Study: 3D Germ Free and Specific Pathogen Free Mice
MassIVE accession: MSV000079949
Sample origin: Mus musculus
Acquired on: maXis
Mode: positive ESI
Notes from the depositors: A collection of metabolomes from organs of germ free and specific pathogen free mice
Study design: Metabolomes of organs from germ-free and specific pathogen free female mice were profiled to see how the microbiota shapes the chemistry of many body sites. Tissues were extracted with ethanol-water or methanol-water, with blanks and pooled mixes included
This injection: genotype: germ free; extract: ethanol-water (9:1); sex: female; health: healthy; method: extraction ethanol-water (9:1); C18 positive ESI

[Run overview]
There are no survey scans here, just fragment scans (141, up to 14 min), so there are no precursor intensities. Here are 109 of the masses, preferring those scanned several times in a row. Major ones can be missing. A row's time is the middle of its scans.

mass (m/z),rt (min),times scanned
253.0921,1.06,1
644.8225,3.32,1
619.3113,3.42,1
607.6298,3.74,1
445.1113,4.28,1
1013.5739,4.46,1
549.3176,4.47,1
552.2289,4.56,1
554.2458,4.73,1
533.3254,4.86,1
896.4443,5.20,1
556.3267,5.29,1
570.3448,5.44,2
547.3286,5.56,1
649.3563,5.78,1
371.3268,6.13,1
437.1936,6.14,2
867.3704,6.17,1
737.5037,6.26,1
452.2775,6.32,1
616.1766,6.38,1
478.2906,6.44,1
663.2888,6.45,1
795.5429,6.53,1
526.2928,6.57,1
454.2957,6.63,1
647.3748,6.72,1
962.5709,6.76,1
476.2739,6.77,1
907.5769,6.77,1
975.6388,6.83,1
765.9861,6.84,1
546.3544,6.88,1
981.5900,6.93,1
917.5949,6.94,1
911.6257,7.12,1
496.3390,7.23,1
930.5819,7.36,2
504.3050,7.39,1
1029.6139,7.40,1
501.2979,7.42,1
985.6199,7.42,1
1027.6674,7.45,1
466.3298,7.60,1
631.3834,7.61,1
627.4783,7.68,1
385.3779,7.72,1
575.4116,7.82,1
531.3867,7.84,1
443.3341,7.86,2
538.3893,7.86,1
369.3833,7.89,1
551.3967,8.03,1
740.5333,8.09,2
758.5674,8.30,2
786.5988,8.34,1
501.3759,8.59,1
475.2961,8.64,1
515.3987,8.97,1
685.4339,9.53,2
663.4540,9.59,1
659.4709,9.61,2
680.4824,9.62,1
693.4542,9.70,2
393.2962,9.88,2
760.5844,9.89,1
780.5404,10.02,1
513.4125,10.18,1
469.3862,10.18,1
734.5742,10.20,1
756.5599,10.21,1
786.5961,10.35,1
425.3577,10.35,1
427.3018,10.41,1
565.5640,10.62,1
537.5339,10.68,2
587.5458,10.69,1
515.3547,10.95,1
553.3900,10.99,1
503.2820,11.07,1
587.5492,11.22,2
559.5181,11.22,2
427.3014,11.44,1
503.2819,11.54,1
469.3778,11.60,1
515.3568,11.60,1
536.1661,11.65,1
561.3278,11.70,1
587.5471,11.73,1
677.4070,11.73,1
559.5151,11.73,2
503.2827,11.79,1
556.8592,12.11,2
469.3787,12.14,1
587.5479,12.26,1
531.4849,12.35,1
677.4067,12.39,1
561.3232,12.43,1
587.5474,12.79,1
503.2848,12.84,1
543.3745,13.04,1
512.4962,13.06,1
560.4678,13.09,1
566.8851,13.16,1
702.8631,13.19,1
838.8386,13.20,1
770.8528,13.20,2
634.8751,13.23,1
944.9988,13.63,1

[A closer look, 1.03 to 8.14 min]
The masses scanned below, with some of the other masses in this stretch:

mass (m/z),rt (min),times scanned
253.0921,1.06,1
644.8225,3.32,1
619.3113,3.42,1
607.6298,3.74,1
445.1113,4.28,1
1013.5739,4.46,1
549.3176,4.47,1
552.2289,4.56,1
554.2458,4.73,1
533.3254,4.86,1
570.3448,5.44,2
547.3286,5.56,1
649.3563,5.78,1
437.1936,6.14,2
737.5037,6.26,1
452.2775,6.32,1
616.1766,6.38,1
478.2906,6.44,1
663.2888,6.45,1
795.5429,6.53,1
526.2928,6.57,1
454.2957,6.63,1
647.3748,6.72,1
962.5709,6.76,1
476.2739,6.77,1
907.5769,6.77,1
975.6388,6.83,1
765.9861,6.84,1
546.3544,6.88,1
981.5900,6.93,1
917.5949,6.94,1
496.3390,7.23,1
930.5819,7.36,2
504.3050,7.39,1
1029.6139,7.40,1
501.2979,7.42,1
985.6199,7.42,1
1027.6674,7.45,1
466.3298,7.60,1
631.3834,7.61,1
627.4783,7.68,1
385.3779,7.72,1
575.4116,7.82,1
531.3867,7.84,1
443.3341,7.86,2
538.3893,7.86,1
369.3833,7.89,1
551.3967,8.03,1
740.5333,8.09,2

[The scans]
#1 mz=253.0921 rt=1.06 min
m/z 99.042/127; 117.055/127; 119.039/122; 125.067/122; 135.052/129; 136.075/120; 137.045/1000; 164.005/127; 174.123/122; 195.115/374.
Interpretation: Tentatively Deoxyinosine, O=c1[nH]cnc2c1ncn2C1CC(O)C(CO)O1 or a related isomer (C10H12N4O4, [M+H]+).
Fragment ions:
- m/z 117.055 C5H9O3+ (C5H4N4O lost)
- m/z 136.075 C8H10NO+ (C2H3N3O3 lost)
- m/z 137.045 C5H5N4O+ (C5H8O3 lost)
Structure candidates for C10H12N4O4 [M+H]+, most likely first:
- 35% Deoxyinosine, O=c1[nH]cnc2c1ncn2C1CC(O)C(CO)O1
- 6% O=c1[nH]cnc2c1ncn2C1OC(CO)CC1O
- 4% O=c1[nH]cnc2c1ncn2C1COC(CO)C1O
- 55% not listed

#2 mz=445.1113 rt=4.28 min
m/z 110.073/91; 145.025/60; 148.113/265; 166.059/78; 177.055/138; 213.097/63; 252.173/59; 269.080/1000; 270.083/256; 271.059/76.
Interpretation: Best ion formula, uncertain: C22H21O10+.
Fragment ions:
- m/z 177.055 C10H9O3+
- m/z 269.080 C16H13O4+ (C6H8O6 lost)
- m/z 271.059 C15H11O5+ (C7H10O5 lost)
Structure candidates for C22H20O10 [M+H]+, most likely first:
- 7% Formononetin 7-O-glucuronide, COc1ccc(-c2coc3cc(OC4OC(C(=O)O)C(O)C(O)C4O)ccc3c2=O)cc1
- 4% COc1ccc2c(=O)c(-c3ccc(OC4OC(C(=O)O)C(O)C(O)C4O)cc3)coc2c1 (in silico)
- 3% COc1ccc2c(=O)c(-c3ccccc3)coc2c1OC1OC(C(=O)O)C(O)C(O)C1O
- 3% COc1cc(OC2OC(C(=O)O)C(O)C(O)C2O)c2occ(-c3ccccc3)c(=O)c2c1
- 83% not listed

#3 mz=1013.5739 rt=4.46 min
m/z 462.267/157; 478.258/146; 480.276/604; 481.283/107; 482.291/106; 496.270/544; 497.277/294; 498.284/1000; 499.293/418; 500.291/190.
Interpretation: Best ion formula, uncertain: C52H89N2O13S2+. This ion alone may not settle the call.

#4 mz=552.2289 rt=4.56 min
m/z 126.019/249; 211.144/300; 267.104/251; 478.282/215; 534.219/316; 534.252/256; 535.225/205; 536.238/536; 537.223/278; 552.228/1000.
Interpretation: Best ion formula, uncertain: C24H34N5O10+. The call may need more than this one scan.

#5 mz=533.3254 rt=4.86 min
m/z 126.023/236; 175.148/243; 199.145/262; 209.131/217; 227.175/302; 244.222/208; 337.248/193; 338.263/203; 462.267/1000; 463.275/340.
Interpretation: Likely formula C26H45NO7S ([M+NH4]+, ion C26H49N2O7S+). Class: Steroids and steroid derivatives.
Fragment ions:
- m/z 126.023 C2H8NO3S+
- m/z 175.148 C13H19+
- m/z 209.131 C8H21N2O2S+
- m/z 227.175 C12H23N2O2+
- m/z 337.248 C19H33N2O3+ (C7H16O4S lost)
- m/z 462.267 C26H40NO4S+
Structure candidates for C26H45NO7S [M+NH4]+, most likely first:
- 21% CC(CCC(=O)NCCS(=O)(=O)O)C1CCC2C3(O)CCC4CC(O)CCC4(C)C3CC(O)C12C
- 9% Taurocholic acid, CC(CCC(=O)NCCS(=O)(=O)O)C1CCC2C3C(O)CC4CC(O)CCC4(C)C3CC(O)C12C
- 7% CC(CCC(=O)NCCS(=O)(=O)O)C1CCC2C3CC(O)C4CC(O)CCC4(C)C3CC(O)C12C
- 63% not listed

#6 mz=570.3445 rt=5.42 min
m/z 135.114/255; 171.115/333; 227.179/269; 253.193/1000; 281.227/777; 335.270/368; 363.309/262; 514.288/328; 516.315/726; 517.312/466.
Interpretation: Best ion formula, uncertain: C30H52NO7S+. This ion alone may not settle the call.

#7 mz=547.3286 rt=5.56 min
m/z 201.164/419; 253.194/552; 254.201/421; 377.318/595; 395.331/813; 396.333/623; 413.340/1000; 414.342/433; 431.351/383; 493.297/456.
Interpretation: Likely formula C28H50O8S ([M+H]+, ion C28H51O8S+). Some main peaks are unassigned, so the spectrum may be mixed.

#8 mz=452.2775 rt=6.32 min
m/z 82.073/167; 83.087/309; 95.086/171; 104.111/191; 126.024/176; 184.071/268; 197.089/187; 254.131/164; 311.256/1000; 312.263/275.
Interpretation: Best ion formula, uncertain: C21H43NO7P+.

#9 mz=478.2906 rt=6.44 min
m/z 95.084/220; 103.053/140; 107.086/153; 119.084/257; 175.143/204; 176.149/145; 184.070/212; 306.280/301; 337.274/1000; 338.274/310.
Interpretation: Best ion formula, uncertain: C23H45NO7P+.

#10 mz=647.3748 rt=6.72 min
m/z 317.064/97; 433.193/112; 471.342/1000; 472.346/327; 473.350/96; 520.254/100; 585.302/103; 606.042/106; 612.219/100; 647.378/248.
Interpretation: Best ion formula, uncertain: C34H56NaO10+.
Fragment ions:
- m/z 471.342 C28H48NaO4+ (C6H8O6 lost)
- m/z 647.378 C34H56NaO10+ precursor

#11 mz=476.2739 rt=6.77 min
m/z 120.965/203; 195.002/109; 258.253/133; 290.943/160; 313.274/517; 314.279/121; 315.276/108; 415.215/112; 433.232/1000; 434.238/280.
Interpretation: Tentatively the lipid LPE 16:0 (C21H44NO7P, [M+Na]+).
Fragment ions:
- m/z 195.002 C3H9NaO6P+
- m/z 313.274 C19H37O3+ (C2H7NNaO4P lost)
- m/z 433.232 C19H39NaO7P+ (C2H5N lost)

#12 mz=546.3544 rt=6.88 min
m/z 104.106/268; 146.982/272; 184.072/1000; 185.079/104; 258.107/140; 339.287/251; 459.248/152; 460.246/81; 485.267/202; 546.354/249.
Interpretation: Likely the lipid LPC 20:3 (C28H52NO7P, [M+H]+).
Fragment ions:
- m/z 104.106 C5H14NO+
- m/z 184.072 C5H15NO4P+
- m/z 459.248 C23H40O7P+ (C5H13N lost)
- m/z 460.246 C22H39NO7P+ (C6H14 lost)
- m/z 546.354 C28H53NO7P+ precursor

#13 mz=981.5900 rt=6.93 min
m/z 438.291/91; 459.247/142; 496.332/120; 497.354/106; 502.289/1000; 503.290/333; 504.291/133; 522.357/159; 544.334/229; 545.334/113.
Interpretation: Tentatively the lipid LPE 18:1 (C23H46NO7P, [2M+Na]+). This ion alone may not settle the call.

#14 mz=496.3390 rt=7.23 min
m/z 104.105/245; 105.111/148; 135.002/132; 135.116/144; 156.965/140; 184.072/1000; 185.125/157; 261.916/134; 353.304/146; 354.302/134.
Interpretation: The ion is C24H51NO7P+.

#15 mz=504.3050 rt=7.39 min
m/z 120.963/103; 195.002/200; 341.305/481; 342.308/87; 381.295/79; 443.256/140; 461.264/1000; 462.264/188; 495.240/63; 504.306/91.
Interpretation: [M+Na]+ of C23H48NO7P. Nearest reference: LPE 18:0; the fit is partial. Branching and the place of the chain on the backbone are not determined. Compound class: lysophosphatidylethanolamine.
Fragment ions:
- m/z 195.002 C3H9NaO6P+
- m/z 341.305 C21H41O3+ (C2H7NNaO4P lost)
- m/z 381.295 C21H42NaO4+ (C2H6NO3P lost)
- m/z 443.256 C21H41NaO6P+ (C2H7NO lost)
- m/z 461.264 C21H43NaO7P+ (C2H5N lost)
- m/z 504.306 C23H48NNaO7P+ precursor

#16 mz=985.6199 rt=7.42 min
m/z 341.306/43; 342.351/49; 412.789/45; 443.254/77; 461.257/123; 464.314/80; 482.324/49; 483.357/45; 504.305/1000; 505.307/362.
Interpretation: Appears at about the same time as scan 15, and together they fit one molecule, C23H48NO7P, as [M+Na]+ there and [2M+Na]+ here. That would make the ion C46H96N2NaO14P2+.

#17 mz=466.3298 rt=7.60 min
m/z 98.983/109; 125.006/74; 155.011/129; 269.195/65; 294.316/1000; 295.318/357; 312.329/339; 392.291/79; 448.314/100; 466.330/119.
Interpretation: The ion is C23H49NO6P+. A better scan would help confirm this.
Fragment ions:
- m/z 155.011 C3H8O5P+
- m/z 294.316 C20H40N+ (C3H9O6P lost)
- m/z 392.291 C20H43NO4P+ (C3H6O2 lost)
- m/z 466.330 C23H49NO6P+ precursor

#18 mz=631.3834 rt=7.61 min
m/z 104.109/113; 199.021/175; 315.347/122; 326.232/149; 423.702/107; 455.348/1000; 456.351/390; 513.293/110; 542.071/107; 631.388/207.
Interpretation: Best ion formula, uncertain: C34H56NaO9+. A better scan would help confirm this.
Fragment ions:
- m/z 199.021 C6H8NaO6+
- m/z 455.348 C28H48NaO3+ (C6H8O6 lost)
- m/z 631.388 C34H56NaO9+ precursor

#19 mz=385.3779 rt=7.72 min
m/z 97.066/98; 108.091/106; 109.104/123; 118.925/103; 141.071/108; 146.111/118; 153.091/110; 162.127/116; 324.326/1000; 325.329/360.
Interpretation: Best ion formula, uncertain: C23H49N2O2+.
Fragment ions:
- m/z 153.091 C9H13O2+
- m/z 162.127 C11H16N+
- m/z 324.326 C21H42NO+ (C2H7NO lost)
Structure candidates for C23H48N2O2 [M+H]+, most likely first:
- 15% N,N-dimethyl-3-(octadecanoylamino)propan-1-amine oxide, CCCCCCCCCCCCCCCCCC(=O)NCCC[N+](C)(C)[O-]
- 85% not listed

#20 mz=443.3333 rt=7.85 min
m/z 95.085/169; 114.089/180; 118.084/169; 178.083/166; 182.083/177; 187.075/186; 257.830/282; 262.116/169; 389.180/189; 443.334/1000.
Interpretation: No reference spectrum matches. No formula scored well. Fragments with one fitting formula: 95.085 C7H11+.

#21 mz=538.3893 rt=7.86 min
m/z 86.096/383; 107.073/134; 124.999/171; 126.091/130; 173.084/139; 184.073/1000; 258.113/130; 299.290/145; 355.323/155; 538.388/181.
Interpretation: Best ion formula, uncertain: C27H57NO7P+. A better scan would help confirm this.
Fragment ions:
- m/z 86.096 C5H12N+
- m/z 107.073 C7H9N+•
- m/z 124.999 C2H6O4P+
- m/z 126.091 C7H12NO+
- m/z 173.084 C11H11NO+•
- m/z 184.073 C5H15NO4P+
- m/z 355.323 C22H43O3+ (C5H14NO4P lost)
- m/z 538.388 C27H57NO7P+ precursor

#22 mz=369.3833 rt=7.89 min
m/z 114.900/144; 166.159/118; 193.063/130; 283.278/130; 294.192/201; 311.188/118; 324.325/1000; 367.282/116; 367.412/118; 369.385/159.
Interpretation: Best ion formula, uncertain: C23H49N2O+.

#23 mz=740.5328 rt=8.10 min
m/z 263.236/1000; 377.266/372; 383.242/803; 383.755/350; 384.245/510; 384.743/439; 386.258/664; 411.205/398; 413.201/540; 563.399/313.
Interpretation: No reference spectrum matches. No formula scored well.

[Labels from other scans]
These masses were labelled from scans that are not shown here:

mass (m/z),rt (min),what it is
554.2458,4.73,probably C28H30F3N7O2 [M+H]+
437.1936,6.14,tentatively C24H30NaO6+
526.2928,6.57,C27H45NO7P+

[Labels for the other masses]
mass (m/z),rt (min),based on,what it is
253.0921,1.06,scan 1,"tentatively Deoxyinosine or an isomer, C10H12N4O4 [M+H]+"
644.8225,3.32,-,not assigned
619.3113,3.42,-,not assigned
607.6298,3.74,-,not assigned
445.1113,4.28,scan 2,tentatively C22H21O10+
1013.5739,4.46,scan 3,tentatively C52H89N2O13S2+
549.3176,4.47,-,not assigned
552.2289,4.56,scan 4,tentatively C24H34N5O10+
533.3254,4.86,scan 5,probably C26H45NO7S [M+NH4]+
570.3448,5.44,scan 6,tentatively C30H52NO7S+
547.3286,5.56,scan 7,probably C28H50O8S [M+H]+ (the spectrum may be mixed)
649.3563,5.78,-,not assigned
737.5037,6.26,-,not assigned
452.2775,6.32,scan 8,tentatively C21H43NO7P+
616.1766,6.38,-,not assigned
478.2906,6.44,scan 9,tentatively C23H45NO7P+
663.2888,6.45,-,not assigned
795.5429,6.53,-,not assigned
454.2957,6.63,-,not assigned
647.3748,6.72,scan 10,tentatively C34H56NaO10+
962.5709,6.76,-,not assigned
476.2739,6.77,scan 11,"tentatively LPE 16:0, C21H44NO7P [M+Na]+"
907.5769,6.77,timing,probably [2M+H]+ of the molecule that gives 476.2739 (tentatively LPE 16:0)
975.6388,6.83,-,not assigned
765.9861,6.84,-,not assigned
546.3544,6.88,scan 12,"likely LPC 20:3, C28H52NO7P [M+H]+"
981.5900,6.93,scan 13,"tentatively LPE 18:1, C23H46NO7P [2M+Na]+"
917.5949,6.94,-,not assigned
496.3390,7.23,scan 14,probably C24H51NO7P+
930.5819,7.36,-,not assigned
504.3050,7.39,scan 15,"tentatively LPE 18:0 or an isomer, C23H48NO7P [M+Na]+"
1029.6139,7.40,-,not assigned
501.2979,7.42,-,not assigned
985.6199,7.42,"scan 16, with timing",probably [2M+Na]+ of the molecule that gives 504.3050 (tentatively LPE 18:0 or an isomer)
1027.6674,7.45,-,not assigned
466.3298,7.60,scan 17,probably C23H49NO6P+
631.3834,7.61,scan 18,tentatively C34H56NaO9+
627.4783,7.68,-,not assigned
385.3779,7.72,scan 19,tentatively C23H49N2O2+
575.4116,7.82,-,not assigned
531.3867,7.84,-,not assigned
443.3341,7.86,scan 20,not assigned
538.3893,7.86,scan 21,tentatively C27H57NO7P+
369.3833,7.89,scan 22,tentatively C23H49N2O+
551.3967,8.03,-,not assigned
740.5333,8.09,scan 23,not assigned

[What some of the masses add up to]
- At 6.77 min, 2 masses probably come from one molecule, tentatively LPE 16:0 (C21H44NO7P): 476.2739 [M+Na]+ and 907.5769 [2M+H]+.
- At 7.39 min, 2 masses probably come from one molecule, tentatively LPE 18:0 or an isomer (C23H48NO7P): 504.3050 [M+Na]+ and 985.6199 [2M+Na]+.